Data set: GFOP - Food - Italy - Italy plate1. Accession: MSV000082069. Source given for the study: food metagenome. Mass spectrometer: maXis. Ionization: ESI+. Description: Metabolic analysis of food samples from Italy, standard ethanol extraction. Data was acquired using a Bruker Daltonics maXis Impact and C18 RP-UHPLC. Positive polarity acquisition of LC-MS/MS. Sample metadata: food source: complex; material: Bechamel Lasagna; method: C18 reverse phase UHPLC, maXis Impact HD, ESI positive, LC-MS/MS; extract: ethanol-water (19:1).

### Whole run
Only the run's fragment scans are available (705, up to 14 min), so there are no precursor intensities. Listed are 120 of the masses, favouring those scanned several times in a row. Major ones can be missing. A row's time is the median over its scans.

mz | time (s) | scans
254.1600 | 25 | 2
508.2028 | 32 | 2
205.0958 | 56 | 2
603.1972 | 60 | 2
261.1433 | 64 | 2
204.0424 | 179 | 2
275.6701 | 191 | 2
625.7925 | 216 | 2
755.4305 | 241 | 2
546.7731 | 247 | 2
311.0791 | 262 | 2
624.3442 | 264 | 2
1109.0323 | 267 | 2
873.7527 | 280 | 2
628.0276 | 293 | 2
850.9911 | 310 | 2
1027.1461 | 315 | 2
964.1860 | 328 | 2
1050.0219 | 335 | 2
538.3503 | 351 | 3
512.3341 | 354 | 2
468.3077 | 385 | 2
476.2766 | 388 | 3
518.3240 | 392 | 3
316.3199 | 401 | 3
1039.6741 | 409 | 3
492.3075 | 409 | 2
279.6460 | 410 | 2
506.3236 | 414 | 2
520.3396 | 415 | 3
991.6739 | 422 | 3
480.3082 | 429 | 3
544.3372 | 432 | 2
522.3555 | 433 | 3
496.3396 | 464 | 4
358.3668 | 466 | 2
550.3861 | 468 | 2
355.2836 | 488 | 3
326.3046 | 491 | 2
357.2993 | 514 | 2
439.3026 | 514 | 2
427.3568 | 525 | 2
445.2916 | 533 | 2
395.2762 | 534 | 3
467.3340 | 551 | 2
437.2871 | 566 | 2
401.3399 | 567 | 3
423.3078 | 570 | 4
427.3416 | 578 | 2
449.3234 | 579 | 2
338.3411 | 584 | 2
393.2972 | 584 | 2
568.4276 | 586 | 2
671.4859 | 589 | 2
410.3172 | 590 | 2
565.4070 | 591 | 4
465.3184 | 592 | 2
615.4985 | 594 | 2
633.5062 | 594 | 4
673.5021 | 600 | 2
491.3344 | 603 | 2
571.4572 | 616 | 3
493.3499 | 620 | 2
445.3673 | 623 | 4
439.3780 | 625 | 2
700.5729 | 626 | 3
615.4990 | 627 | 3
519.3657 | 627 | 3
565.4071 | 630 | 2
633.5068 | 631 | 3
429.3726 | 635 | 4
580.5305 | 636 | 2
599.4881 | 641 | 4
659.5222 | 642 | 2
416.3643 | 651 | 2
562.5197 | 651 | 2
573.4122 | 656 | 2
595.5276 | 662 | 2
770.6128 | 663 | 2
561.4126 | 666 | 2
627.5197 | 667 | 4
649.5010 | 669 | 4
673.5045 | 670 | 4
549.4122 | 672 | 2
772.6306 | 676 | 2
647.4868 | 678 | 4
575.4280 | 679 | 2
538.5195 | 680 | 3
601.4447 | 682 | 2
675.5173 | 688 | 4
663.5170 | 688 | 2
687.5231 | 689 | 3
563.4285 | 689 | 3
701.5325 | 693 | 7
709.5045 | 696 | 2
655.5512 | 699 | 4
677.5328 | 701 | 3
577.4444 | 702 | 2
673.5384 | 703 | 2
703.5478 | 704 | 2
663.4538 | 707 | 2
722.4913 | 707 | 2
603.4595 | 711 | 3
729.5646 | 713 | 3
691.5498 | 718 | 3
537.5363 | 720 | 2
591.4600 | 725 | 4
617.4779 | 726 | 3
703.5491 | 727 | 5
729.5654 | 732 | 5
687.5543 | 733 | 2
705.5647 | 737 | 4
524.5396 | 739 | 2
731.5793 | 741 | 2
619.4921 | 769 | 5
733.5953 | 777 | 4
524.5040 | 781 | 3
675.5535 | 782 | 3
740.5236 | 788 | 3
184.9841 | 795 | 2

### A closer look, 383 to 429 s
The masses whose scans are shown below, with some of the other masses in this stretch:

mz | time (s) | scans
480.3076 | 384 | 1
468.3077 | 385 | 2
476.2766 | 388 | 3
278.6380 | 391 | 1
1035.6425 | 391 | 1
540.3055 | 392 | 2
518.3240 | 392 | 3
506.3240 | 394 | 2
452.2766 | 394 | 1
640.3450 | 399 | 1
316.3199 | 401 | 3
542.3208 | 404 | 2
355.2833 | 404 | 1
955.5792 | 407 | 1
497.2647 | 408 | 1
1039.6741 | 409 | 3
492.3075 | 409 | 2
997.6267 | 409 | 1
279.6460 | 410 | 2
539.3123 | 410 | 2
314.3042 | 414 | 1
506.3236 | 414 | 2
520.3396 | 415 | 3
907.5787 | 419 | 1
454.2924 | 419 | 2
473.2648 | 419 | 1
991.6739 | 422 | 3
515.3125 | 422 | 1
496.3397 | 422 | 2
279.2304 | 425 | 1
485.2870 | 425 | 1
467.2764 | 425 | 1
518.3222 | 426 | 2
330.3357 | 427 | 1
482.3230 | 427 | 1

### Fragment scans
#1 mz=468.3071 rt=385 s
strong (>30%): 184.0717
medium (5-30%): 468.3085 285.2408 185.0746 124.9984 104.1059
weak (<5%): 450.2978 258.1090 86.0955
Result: lysophosphatidylcholine; LPC 14:0; C22H46NO7P; [M+H]+.
Peak assignments:
- 104.1059: C5H14NO+
- 124.9984: C2H6O4P+
- 184.0717: C5H15NO4P+
- 285.2408: C17H33O3+
- 450.2978: C22H45NO6P+ (loss of H2O)
- 468.3085: C22H47NO7P+ precursor

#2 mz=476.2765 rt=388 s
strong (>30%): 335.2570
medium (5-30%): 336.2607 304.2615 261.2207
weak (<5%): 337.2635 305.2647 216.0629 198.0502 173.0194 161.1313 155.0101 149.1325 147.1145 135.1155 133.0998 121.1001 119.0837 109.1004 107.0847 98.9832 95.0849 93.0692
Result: Fragments are those of a lysophosphatidylethanolamine. Mass fits LPE 18:3, C23H42NO7P, as [M+H]+.
Peak assignments:
- 95.0849: C7H11+
- 121.1001: C9H13+
- 135.1155: C10H15+
- 173.0194: C3H10O6P+
- 261.2207: C18H29O+
- 304.2615: C20H34NO+
- 335.2570: C21H35O3+

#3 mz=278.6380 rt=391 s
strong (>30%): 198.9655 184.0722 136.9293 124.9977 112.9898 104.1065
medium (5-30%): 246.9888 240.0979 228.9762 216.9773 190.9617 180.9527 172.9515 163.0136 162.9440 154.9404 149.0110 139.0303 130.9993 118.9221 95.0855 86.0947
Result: No annotation.

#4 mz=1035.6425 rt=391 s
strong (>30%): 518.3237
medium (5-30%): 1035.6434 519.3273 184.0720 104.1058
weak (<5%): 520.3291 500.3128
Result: Tentative composition C52H97N2O14P2+. Class: Glycerophospholipids.
Peak assignments:
- 104.1058: C5H14NO+
- 184.0720: C5H15NO4P+
- 1035.6434: C52H97N2O14P2+ precursor

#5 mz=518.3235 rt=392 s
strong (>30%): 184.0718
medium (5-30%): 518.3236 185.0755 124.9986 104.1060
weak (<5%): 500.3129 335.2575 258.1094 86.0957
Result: Fragments are those of a lysophosphatidylcholine. Mass fits LPC 18:3, C26H48NO7P, as [M+H]+.
Peak assignments:
- 86.0957: C5H12N+
- 104.1060: C5H14NO+
- 124.9986: C2H6O4P+
- 184.0718: C5H15NO4P+
- 518.3236: C26H49NO7P+ precursor

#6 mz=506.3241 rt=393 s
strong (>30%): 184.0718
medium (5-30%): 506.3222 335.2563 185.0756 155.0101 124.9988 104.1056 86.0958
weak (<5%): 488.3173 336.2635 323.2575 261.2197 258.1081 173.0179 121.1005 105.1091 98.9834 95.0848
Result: Lipid: LPC 17:2 (C25H48NO7P, [M+H]+).
Peak assignments:
- 86.0958: C5H12N+
- 104.1056: C5H14NO+
- 124.9988: C2H6O4P+
- 155.0101: C3H8O5P+
- 184.0718: C5H15NO4P+
- 335.2563: C21H35O3+
- 506.3222: C25H49NO7P+ precursor

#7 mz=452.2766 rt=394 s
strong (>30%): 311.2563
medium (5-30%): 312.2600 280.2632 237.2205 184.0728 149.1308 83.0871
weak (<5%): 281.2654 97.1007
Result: Ion formula C21H43NO7P+; adduct and structure open. Class: Glycerophospholipids.
Peak assignments:
- 97.1007: C7H13+
- 149.1308: C11H17+
- 237.2205: C16H29O+
- 280.2632: C18H34NO+
- 311.2563: C19H35O3+

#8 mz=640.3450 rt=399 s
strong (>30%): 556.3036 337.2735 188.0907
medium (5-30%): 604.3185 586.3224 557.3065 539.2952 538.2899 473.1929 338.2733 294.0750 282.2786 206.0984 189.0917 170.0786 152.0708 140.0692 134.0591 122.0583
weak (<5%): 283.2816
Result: Likely formula C29H54NO12P ([M+H]+, ion C29H55NO12P+). Class: Glycerophospholipids.
Chance of each structure for C29H54NO12P [M+H]+:
- CCCCCC=CCC=CCCCCCCCC(=O)OCC(O)COP(=O)(O)OCCNCC1(O)OCC(O)C(O)C1O (0.44)
- CCCCCC=CCC=CCCCCCCCC(=O)OC(CO)COP(=O)(O)OCCNCC1(O)OCC(O)C(O)C1O (0.27)
- Hexosyl LPE 18:2, CCCCCC=CCC=CCCCCCCCC(=O)OC(CO)COP(=O)(O)OCCNC1OC(CO)C(O)C(O)C1O (0.06)
- not listed (0.23)
Peak assignments:
- 122.0583: C7H8NO+
- 134.0591: C8H8NO+
- 140.0692: C7H10NO2+
- 170.0786: C8H12NO3+
- 188.0907: C8H14NO4+
- 282.2786: C18H36NO+
- 294.0750: C17H12NO4+
- 538.2899: C28H45NO7P+
- 539.2952: C25H48O10P+
- 604.3185: C29H51NO10P+ (loss of 2 H2O)

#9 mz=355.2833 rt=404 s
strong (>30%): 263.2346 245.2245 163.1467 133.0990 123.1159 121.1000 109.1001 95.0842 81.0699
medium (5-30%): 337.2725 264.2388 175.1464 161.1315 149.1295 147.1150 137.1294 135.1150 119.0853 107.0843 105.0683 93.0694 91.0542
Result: Likely formula C21H38O4 ([M+H]+, ion C21H39O4+).
Peak assignments:
- 81.0699: C6H9+
- 91.0542: C7H7+
- 93.0694: C7H9+
- 95.0842: C7H11+
- 105.0683: C8H9+
- 107.0843: C8H11+
- 109.1001: C8H13+
- 119.0853: C9H11+
- 121.1000: C9H13+
- 123.1159: C9H15+
- 133.0990: C10H13+
- 135.1150: C10H15+
- 147.1150: C11H15+
- 161.1315: C12H17+
- 163.1467: C12H19+
- 175.1464: C13H19+
- 245.2245: C18H29+
- 263.2346: C18H31O+ (loss of C3H8O3)
- 337.2725: C21H37O3+ (loss of H2O)

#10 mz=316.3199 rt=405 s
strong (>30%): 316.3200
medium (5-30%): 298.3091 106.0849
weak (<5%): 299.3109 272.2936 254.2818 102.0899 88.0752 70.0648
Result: Ion formula C19H42NO2+; adduct and structure open.
Peak assignments:
- 254.2818: C17H36N+ (loss of C2H6O2)
- 272.2936: C17H38NO+ (loss of C2H4O)
- 298.3091: C19H40NO+ (loss of H2O)
- 316.3200: C19H42NO2+ precursor

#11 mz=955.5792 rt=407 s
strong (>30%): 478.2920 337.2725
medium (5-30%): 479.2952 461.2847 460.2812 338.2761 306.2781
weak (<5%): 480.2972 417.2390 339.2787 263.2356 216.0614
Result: Tentative composition C46H89N2O14P2+. Class: Glycerophospholipids.
Peak assignments:
- 216.0614: C5H15NO6P+
- 306.2781: C20H36NO+

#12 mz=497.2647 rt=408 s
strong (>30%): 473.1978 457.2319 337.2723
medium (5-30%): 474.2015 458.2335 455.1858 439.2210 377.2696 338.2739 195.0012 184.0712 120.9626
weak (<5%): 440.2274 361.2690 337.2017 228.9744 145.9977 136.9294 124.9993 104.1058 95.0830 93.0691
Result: Ion formula C24H43NaO7P+; adduct and structure open. This ion alone may not settle the call.

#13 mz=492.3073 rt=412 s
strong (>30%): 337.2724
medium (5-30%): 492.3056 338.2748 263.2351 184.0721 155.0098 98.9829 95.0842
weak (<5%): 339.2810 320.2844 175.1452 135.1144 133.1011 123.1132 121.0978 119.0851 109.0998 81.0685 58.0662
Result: Likely formula C24H46NO7P ([M+H]+, ion C24H47NO7P+). Class: Glycerophospholipids.
Chance of each structure for C24H46NO7P [M+H]+:
- CCCCCC=CCC=CCCCCCCCC(=O)OCC(O)COP(=O)(O)OCCNC (in silico) (0.20)
- not listed (0.80)
Peak assignments:
- 95.0842: C7H11+
- 98.9829: H4O4P+
- 109.0998: C8H13+
- 155.0098: C3H8O5P+
- 184.0721: C5H15NO4P+
- 263.2351: C18H31O+
- 337.2724: C21H37O3+
- 492.3056: C24H47NO7P+ precursor

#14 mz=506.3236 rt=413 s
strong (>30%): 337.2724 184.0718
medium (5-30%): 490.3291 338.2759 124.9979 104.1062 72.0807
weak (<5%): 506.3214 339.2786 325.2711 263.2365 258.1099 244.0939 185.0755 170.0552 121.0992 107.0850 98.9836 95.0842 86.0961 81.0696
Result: lysophosphatidylcholine; LPC 17:2; C25H48NO7P; [M+H]+. The chain is known only by its carbons and double bonds.
Peak assignments:
- 72.0807: C4H10N+
- 104.1062: C5H14NO+
- 124.9979: C2H6O4P+
- 170.0552: C4H13NO4P+
- 184.0718: C5H15NO4P+
- 325.2711: C20H37O3+
- 337.2724: C21H37O3+
- 506.3214: C25H49NO7P+ precursor

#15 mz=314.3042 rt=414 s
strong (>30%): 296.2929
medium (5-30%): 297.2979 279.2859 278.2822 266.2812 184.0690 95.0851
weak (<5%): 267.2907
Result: Likely formula C19H39NO2 ([M+H]+, ion C19H40NO2+).
Peak assignments:
- 95.0851: C7H11+
- 266.2812: C18H36N+ (loss of CH4O2)
- 278.2822: C19H36N+ (loss of 2 H2O)
- 296.2929: C19H38NO+ (loss of H2O)

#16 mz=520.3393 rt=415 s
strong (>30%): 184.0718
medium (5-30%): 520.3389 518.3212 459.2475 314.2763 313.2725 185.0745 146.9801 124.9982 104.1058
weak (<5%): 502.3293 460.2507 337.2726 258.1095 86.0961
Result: Likely formula C26H50NO7P ([M+H]+, ion C26H51NO7P+). Class: Glycerophospholipids.
Peak assignments:
- 86.0961: C5H12N+
- 104.1058: C5H14NO+
- 124.9982: C2H6O4P+
- 184.0718: C5H15NO4P+
- 313.2725: C19H37O3+
- 502.3293: C26H49NO6P+ (loss of H2O)
- 520.3389: C26H51NO7P+ precursor

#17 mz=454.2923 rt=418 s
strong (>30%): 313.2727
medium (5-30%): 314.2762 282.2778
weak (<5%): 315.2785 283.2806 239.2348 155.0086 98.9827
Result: lysophosphatidylethanolamine; LPE 16:0; C21H44NO7P; [M+H]+. Branching and the place of the chain on the backbone are not determined.
Peak assignments:
- 155.0086: C3H8O5P+
- 282.2778: C18H36NO+
- 313.2727: C19H37O3+

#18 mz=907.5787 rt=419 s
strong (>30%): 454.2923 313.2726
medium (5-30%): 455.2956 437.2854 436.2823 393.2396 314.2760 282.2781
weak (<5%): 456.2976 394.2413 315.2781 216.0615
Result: Appears at about the same time as scan 17, and together they fit one molecule, C21H44NO7P, as [M+H]+ there and [2M+H]+ here. So this ion is probably C42H89N2O14P2+.
Peak assignments:
- 282.2781: C18H36NO+

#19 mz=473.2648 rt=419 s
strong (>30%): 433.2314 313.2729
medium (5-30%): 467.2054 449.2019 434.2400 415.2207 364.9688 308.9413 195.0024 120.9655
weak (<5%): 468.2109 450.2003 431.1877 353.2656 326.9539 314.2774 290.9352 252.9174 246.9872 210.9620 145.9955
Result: Formula candidates: C24H42O7P+ 0.23.

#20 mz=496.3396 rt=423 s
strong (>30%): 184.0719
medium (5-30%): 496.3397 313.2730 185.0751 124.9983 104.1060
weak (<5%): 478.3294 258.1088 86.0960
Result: LPC 16:0, C24H50NO7P, [M+H]+; lysophosphatidylcholine by its class-specific fragments.
Peak assignments:
- 86.0960: C5H12N+
- 104.1060: C5H14NO+
- 124.9983: C2H6O4P+
- 184.0719: C5H15NO4P+
- 313.2730: C19H37O3+
- 496.3397: C24H51NO7P+ precursor

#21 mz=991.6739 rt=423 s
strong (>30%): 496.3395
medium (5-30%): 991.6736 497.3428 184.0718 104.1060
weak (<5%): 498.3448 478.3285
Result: Elutes with scan 20, and the two masses fit one molecule, C24H50NO7P, as [M+H]+ there and [2M+H]+ here. The ion is then C48H101N2O14P2+.
Peak assignments:
- 104.1060: C5H14NO+
- 184.0718: C5H15NO4P+
- 991.6736: C48H101N2O14P2+ precursor

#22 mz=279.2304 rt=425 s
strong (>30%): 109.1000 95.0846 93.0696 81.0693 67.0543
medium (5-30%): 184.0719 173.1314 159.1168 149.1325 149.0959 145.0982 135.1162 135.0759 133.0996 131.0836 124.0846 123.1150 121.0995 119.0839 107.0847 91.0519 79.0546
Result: Ion formula C18H31O2+; adduct and structure open. Class: Fatty Acyls.
Peak assignments:
- 67.0543: C5H7+
- 79.0546: C6H7+
- 81.0693: C6H9+
- 93.0696: C7H9+
- 95.0846: C7H11+
- 107.0847: C8H11+
- 109.1000: C8H13+
- 119.0839: C9H11+
- 121.0995: C9H13+
- 123.1150: C9H15+
- 131.0836: C10H11+
- 133.0996: C10H13+
- 135.1162: C10H15+
- 149.0959: C10H13O+
- 149.1325: C11H17+

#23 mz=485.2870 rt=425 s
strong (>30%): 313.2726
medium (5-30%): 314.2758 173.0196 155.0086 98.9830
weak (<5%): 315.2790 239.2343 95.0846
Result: Lipid LPG 16:0 (C22H45O9P, [M+H]+), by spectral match. The spectrum gives chain length, not branching or attachment site. (lysophosphatidylglycerol).
Peak assignments:
- 155.0086: C3H8O5P+
- 173.0196: C3H10O6P+
- 239.2343: C16H31O+
- 313.2726: C19H37O3+

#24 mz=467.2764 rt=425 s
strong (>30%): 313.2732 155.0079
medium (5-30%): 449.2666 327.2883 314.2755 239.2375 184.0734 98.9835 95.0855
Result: Appears at about the same time as scan 23, and together they fit one molecule, C22H45O9P, as [M+H]+ there and [M+H-H2O]+ here. That would make the ion C22H44O8P+.
Peak assignments:
- 95.0855: C7H11+
- 98.9835: H4O4P+
- 155.0079: C3H8O5P+
- 313.2732: C19H37O3+
- 327.2883: C20H39O3+

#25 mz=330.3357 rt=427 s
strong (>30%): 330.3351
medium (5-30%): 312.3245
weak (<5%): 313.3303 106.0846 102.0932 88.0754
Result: Ion formula C20H44NO2+; adduct and structure open.
Peak assignments:
- 88.0754: C4H10NO+
- 106.0846: C4H12NO2+
- 312.3245: C20H42NO+ (loss of H2O)
- 330.3351: C20H44NO2+ precursor

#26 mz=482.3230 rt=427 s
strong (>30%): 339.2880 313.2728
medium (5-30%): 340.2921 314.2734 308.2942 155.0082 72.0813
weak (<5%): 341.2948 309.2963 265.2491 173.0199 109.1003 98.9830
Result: Likely formula C23H48NO7P ([M+H]+, ion C23H49NO7P+). Class: Glycerophospholipids.
Peak assignments:
- 72.0813: C4H10N+
- 98.9830: H4O4P+
- 155.0082: C3H8O5P+
- 265.2491: C18H33O+
- 308.2942: C20H38NO+
- 313.2728: C19H37O3+
- 339.2880: C21H39O3+

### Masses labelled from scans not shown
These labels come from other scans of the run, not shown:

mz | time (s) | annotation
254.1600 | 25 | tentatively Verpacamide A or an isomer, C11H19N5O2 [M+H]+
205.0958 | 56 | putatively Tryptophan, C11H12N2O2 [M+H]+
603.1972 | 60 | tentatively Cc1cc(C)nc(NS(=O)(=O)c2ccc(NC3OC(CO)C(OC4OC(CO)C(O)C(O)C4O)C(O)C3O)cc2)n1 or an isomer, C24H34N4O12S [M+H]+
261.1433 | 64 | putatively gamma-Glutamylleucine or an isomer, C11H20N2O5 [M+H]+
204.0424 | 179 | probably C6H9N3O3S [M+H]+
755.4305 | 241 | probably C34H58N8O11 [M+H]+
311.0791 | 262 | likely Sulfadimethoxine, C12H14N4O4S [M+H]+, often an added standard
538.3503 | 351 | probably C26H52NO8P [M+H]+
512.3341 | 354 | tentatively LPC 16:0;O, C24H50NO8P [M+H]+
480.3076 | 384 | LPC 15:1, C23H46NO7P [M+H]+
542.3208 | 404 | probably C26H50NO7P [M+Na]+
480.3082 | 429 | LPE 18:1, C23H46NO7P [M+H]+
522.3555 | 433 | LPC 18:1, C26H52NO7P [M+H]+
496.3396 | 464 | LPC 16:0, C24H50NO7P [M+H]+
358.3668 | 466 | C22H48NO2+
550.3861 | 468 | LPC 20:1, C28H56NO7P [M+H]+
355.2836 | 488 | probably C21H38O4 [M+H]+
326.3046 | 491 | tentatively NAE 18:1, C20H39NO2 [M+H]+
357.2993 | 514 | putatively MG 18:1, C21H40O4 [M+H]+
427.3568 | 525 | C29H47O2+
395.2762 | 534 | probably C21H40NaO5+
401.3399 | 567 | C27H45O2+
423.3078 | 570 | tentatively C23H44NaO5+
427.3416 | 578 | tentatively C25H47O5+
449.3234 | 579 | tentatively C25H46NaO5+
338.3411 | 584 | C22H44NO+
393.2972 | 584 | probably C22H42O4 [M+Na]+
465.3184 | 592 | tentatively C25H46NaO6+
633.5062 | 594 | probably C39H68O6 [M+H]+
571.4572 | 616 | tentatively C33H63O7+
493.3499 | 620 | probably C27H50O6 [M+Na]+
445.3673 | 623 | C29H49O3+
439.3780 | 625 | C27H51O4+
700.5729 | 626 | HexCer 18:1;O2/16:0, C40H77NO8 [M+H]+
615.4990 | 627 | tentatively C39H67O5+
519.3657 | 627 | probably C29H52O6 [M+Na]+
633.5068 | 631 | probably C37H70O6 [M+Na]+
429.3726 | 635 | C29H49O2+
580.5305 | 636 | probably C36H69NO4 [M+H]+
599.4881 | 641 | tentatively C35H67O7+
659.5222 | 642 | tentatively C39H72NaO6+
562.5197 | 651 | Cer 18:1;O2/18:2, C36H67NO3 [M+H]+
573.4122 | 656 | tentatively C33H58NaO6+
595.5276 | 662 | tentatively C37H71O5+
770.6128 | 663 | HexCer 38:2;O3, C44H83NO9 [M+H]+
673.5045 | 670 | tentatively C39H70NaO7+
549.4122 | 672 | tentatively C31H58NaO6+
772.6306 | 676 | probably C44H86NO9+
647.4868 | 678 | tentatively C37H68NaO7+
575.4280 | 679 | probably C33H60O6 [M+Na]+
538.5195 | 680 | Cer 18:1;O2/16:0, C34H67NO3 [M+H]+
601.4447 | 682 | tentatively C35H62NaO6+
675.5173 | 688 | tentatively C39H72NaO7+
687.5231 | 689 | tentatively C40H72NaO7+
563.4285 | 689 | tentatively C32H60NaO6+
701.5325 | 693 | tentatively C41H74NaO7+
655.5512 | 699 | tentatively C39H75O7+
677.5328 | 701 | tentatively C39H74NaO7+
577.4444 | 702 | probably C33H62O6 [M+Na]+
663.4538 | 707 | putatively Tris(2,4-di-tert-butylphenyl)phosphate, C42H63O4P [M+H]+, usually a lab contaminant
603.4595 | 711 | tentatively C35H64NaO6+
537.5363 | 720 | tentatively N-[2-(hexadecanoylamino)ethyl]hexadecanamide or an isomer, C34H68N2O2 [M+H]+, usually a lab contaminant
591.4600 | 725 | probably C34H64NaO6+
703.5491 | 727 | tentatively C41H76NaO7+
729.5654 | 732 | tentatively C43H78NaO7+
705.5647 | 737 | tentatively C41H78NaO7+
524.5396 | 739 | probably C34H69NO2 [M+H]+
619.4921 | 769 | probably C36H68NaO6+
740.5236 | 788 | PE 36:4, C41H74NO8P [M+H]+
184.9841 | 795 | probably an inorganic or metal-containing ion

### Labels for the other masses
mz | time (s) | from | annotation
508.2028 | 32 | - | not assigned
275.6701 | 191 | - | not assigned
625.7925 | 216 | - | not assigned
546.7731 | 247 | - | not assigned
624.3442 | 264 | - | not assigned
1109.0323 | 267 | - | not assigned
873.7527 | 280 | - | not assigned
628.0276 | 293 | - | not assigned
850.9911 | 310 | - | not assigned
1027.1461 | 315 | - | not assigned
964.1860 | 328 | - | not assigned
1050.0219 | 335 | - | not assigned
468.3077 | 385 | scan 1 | LPC 14:0, C22H46NO7P [M+H]+
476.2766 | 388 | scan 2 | LPE 18:3, C23H42NO7P [M+H]+
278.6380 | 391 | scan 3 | not assigned
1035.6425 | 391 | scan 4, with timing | probably [2M+H]+ of the molecule that gives 518.3240 (LPC 18:3)
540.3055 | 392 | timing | probably [M+Na]+ of the molecule that gives 518.3240 (LPC 18:3)
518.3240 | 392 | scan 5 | LPC 18:3, C26H48NO7P [M+H]+
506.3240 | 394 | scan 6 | LPC 17:2, C25H48NO7P [M+H]+
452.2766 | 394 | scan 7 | C21H43NO7P+
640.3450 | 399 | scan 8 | probably C29H54NO12P [M+H]+
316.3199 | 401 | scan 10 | C19H42NO2+
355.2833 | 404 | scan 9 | probably C21H38O4 [M+H]+
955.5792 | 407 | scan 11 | tentatively C46H89N2O14P2+
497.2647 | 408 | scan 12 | probably C24H43NaO7P+
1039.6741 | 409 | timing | probably [2M+H]+ of the molecule that gives 542.3208 (C26H50NO7P)
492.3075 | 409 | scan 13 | probably C24H46NO7P [M+H]+
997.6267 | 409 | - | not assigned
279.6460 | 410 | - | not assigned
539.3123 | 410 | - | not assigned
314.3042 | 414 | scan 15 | probably C19H39NO2 [M+H]+
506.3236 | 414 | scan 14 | LPC 17:2, C25H48NO7P [M+H]+
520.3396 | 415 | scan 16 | probably C26H50NO7P [M+H]+
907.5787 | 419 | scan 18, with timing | probably [2M+H]+ of the molecule that gives 454.2924 (LPE 16:0)
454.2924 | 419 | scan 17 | LPE 16:0, C21H44NO7P [M+H]+
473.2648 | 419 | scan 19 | not assigned
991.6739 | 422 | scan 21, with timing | probably [2M+H]+ of the molecule that gives 496.3397 (LPC 16:0)
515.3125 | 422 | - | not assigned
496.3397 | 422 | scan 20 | LPC 16:0, C24H50NO7P [M+H]+
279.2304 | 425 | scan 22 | C18H31O2+
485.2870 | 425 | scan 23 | putatively LPG 16:0, C22H45O9P [M+H]+
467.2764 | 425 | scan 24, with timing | probably [M+H-H2O]+ of the molecule that gives 485.2870 (putatively LPG 16:0)
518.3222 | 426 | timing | probably [M+Na]+ of the molecule that gives 496.3397 (LPC 16:0)
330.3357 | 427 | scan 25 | C20H44NO2+
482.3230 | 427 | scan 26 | probably C23H48NO7P [M+H]+
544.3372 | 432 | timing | probably [M+Na]+ of the molecule that gives 522.3555 (LPC 18:1)
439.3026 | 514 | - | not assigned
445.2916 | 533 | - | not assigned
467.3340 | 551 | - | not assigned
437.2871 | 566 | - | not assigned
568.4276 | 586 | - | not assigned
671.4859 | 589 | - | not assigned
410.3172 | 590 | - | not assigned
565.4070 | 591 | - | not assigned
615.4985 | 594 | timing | probably [M+H-H2O]+ of the molecule that gives 633.5062 (C39H68O6)
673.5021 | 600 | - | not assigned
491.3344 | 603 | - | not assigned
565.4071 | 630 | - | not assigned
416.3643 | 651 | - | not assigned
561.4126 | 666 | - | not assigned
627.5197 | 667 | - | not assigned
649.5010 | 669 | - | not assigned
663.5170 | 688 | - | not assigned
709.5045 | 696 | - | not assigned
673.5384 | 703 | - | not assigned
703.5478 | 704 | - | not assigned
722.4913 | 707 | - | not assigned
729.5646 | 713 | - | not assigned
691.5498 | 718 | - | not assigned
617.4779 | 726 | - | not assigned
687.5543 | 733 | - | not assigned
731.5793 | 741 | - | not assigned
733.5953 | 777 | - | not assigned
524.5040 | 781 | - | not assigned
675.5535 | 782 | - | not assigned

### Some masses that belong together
- At 392 s, 3 masses probably come from one molecule, LPC 18:3 (C26H48NO7P): 518.3240 [M+H]+, 540.3055 [M+Na]+ and 1035.6425 [2M+H]+.
- At 404 s, 2 masses probably come from one molecule, C26H50NO7P: 542.3208 [M+Na]+ and 1039.6741 [2M+H]+.
- At 419 s, 2 masses probably come from one molecule, LPE 16:0 (C21H44NO7P): 454.2924 [M+H]+ and 907.5787 [2M+H]+.
- At 422 s, 3 masses probably come from one molecule, LPC 16:0 (C24H50NO7P): 496.3397 [M+H]+, 518.3222 [M+Na]+ and 991.6739 [2M+H]+.
- At 425 s, 2 masses probably come from one molecule, putatively LPG 16:0 (C22H45O9P): 485.2870 [M+H]+ and 467.2764 [M+H-H2O]+.
- At 433 s, 2 masses probably come from one molecule, LPC 18:1 (C26H52NO7P): 522.3555 [M+H]+ and 544.3372 [M+Na]+.
- At 594 s, 2 masses probably come from one molecule, C39H68O6: 633.5062 [M+H]+ and 615.4985 [M+H-H2O]+.